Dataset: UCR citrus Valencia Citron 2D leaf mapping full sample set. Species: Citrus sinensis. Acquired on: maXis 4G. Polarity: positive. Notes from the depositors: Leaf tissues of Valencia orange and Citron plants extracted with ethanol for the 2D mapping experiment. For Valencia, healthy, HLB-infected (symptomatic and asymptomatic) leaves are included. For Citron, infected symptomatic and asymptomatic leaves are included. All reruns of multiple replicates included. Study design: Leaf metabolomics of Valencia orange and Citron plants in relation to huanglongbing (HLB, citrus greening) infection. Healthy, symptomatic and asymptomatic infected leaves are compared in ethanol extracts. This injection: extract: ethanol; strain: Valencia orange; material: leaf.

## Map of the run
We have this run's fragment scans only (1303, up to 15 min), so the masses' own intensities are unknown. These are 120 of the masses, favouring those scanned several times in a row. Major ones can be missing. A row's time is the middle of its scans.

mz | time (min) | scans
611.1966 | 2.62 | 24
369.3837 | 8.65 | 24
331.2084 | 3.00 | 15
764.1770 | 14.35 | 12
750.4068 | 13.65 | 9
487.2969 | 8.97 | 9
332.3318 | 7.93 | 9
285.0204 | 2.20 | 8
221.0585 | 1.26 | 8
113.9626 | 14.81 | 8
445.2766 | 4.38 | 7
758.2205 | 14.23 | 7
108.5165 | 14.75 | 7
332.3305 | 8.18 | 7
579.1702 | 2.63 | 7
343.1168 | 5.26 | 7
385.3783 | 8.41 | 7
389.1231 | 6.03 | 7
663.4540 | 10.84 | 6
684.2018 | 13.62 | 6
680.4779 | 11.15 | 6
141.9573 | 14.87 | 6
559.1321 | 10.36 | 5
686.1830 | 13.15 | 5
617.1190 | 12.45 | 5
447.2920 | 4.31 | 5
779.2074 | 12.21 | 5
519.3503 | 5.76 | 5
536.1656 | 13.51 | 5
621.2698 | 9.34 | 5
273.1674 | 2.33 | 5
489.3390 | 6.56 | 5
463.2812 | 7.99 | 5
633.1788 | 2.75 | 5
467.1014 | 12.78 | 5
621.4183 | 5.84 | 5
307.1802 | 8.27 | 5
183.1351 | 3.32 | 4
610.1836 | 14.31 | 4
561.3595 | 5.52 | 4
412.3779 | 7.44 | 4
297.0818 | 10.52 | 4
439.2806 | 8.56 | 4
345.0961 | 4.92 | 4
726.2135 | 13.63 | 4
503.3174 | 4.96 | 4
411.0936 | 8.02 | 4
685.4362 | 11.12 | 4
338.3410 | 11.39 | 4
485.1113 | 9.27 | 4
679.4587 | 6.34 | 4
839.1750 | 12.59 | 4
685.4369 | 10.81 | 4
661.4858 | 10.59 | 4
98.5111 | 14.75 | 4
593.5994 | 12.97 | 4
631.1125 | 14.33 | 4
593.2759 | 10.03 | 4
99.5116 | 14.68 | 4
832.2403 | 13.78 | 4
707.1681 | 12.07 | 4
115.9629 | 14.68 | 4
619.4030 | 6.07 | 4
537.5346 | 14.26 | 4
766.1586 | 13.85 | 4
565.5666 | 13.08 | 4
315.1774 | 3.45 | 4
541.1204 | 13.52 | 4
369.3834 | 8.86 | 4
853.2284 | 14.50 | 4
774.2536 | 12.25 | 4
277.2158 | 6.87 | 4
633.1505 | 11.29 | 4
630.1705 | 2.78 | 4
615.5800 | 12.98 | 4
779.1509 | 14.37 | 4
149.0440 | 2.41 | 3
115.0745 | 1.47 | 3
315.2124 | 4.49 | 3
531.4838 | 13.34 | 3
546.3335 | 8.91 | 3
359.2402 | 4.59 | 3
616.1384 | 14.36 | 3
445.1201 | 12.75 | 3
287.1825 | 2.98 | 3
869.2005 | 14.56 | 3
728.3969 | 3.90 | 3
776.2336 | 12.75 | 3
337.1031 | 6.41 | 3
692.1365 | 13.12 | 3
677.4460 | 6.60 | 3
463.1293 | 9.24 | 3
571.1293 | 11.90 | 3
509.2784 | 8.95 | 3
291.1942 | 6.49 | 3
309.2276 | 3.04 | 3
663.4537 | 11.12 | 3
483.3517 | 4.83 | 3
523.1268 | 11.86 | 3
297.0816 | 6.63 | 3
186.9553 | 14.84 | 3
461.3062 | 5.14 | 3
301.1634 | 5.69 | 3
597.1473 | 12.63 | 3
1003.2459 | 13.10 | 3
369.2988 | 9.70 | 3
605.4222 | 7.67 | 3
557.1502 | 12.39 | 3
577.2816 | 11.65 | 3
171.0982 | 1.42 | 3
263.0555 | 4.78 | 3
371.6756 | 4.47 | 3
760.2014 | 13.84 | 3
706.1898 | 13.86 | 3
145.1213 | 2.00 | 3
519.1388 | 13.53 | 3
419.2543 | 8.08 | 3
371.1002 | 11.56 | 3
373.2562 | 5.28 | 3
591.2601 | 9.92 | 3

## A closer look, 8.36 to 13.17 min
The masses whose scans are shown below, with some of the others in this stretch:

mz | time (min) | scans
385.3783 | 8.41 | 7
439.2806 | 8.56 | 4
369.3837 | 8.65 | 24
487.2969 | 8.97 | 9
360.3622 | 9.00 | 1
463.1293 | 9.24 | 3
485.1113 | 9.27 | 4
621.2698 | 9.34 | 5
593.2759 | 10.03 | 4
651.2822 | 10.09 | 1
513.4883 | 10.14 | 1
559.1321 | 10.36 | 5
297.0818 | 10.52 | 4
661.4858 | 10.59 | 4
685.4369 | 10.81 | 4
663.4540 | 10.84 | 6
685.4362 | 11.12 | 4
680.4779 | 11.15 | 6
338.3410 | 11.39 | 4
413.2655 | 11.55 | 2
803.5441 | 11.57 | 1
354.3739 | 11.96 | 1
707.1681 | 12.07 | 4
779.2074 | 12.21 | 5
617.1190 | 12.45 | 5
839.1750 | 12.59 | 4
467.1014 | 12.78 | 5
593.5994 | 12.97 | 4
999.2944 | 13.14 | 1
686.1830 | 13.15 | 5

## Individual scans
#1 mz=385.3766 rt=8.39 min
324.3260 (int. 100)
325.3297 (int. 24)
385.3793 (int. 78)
Tentative composition C23H49N2O2+. A better scan would help confirm this. Estimated probability 0.78.
Chance of each structure for C23H48N2O2 [M+H]+:
CC(C)CCCCCCCCCCCCCCC(=O)NCCC[N+](C)(C)[O-], p=0.03
N,N-dimethyl-3-(octadecanoylamino)propan-1-amine oxide, CCCCCCCCCCCCCCCCCC(=O)NCCC[N+](C)(C)[O-], p=0.03
N-[3-(2-hydroxyethylamino)propyl]octadecanamide, CCCCCCCCCCCCCCCCCC(=O)NCCCNCCO, p=0.03
N-[2-(2-hydroxyethylamino)ethyl]nonadecanamide, CCCCCCCCCCCCCCCCCCC(=O)NCCNCCO, p=0.03
none of these, p=0.88

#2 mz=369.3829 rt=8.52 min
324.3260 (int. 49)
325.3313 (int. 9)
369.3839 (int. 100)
Losses from the precursor: C2H7N to 324.3260. [M+H]+ of C23H48N2O; probably Stearamidopropyl dimethylamine, CCCCCCCCCCCCCCCCCC(=O)NCCCN(C)C or a near isomer. Estimated probability 0.76. Likely class: Fatty Acyls. A better scan would help confirm this.

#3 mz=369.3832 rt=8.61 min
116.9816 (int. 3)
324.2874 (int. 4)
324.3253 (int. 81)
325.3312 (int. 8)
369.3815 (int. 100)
Ion C23H49N2O+, likely [M+H]+ of C23H48N2O; structure open. Estimated probability 0.91.
Chance of each structure for C23H48N2O [M+H]+:
Stearamidopropyl dimethylamine, CCCCCCCCCCCCCCCCCC(=O)NCCCN(C)C, p=0.49
N-[3-(dimethylamino)propyl]-16-methylheptadecanamide, CC(C)CCCCCCCCCCCCCCC(=O)NCCCN(C)C, p=0.23
N-[1-(dimethylamino)propan-2-yl]octadecanamide, CCCCCCCCCCCCCCCCCC(=O)NC(C)CN(C)C, p=0.04
none of these, p=0.24

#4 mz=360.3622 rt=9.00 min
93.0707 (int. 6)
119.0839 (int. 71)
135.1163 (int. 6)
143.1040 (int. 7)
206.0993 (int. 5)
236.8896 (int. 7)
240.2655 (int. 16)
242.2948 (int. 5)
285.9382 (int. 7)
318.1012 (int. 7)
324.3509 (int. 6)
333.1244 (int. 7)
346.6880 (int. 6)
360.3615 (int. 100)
The ion is C25H46N+. Estimated probability 0.96.

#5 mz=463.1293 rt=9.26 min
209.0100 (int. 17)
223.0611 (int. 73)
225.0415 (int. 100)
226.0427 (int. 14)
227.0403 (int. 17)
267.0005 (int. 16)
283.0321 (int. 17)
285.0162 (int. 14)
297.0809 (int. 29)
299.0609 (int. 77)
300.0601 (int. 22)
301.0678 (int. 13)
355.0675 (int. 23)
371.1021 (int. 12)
Likely siloxane background ion. Estimated probability 0.92.

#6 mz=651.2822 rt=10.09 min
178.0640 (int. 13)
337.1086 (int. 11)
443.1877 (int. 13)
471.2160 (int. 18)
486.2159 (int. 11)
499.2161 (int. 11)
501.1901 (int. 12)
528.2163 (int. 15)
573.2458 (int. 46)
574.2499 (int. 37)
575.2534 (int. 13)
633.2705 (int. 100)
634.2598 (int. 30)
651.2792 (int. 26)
Losses from the precursor: H2O to 633.2705, C6H12O6 to 471.2160. Tentative composition C37H39N4O7+. Estimated probability 0.57.

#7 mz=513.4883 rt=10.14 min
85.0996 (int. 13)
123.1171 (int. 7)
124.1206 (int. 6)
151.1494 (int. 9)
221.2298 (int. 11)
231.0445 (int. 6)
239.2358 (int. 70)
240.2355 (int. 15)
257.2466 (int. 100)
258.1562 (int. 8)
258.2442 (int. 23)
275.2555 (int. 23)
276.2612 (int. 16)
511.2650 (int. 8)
The ion is C32H65O4+. Estimated probability 0.99.

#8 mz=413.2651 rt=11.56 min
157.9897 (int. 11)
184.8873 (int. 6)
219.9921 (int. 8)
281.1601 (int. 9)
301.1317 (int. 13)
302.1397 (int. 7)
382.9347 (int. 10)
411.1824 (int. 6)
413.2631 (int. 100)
The ion is C24H38NaO4+. A better scan would help confirm this.

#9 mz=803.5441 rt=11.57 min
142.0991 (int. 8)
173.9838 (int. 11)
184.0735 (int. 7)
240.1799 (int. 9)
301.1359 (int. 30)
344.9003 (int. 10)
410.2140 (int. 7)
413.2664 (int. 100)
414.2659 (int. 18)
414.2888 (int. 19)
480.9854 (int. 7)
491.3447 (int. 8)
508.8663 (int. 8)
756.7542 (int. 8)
The ion is C48H76NaO8+. Estimated probability 0.97.

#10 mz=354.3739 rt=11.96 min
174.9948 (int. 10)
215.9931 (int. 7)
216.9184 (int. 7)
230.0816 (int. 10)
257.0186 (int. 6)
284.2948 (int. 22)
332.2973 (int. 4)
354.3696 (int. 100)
Tentative composition C23H48NO+.

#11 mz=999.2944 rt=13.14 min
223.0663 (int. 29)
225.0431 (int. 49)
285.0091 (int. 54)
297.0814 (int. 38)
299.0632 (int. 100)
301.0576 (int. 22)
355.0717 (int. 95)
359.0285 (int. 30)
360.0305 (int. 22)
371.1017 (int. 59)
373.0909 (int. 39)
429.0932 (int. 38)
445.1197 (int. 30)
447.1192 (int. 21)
Likely siloxane background ion. Estimated probability 0.95.

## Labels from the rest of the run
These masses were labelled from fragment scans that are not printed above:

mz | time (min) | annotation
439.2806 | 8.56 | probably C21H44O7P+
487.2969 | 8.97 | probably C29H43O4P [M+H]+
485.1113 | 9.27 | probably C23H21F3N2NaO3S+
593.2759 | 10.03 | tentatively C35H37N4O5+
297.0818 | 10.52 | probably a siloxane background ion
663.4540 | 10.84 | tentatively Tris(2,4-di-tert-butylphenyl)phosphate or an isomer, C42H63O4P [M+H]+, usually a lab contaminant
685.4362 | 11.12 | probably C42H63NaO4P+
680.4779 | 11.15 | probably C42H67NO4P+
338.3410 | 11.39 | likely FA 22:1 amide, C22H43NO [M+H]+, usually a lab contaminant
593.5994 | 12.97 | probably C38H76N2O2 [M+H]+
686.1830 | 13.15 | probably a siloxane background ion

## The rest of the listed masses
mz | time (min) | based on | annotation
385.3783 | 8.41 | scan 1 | tentatively C23H49N2O2+
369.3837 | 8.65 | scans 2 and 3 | likely Stearamidopropyl dimethylamine or an isomer, C23H48N2O [M+H]+, usually a lab contaminant
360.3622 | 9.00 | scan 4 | C25H46N+
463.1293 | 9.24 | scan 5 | probably a siloxane background ion
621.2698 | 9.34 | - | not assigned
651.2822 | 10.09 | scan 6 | tentatively C37H39N4O7+
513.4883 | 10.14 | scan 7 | C32H65O4+
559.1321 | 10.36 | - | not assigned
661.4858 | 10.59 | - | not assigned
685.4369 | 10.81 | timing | probably [M+Na]+ of the molecule that gives 663.4540 (tentatively Tris(2,4-di-tert-butylphenyl)phosphate or an isomer), usually a lab contaminant
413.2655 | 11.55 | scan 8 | probably C24H38NaO4+
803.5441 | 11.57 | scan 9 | C48H76NaO8+
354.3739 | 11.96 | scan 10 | tentatively C23H48NO+
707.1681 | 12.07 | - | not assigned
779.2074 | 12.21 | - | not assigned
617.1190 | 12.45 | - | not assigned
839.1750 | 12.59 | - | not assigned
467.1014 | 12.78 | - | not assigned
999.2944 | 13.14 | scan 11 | probably a siloxane background ion

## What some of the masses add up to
- At 10.84 min, 2 masses probably come from one molecule, tentatively Tris(2,4-di-tert-butylphenyl)phosphate or an isomer (C42H63O4P), usually a lab contaminant: 663.4540 [M+H]+ and 685.4369 [M+Na]+.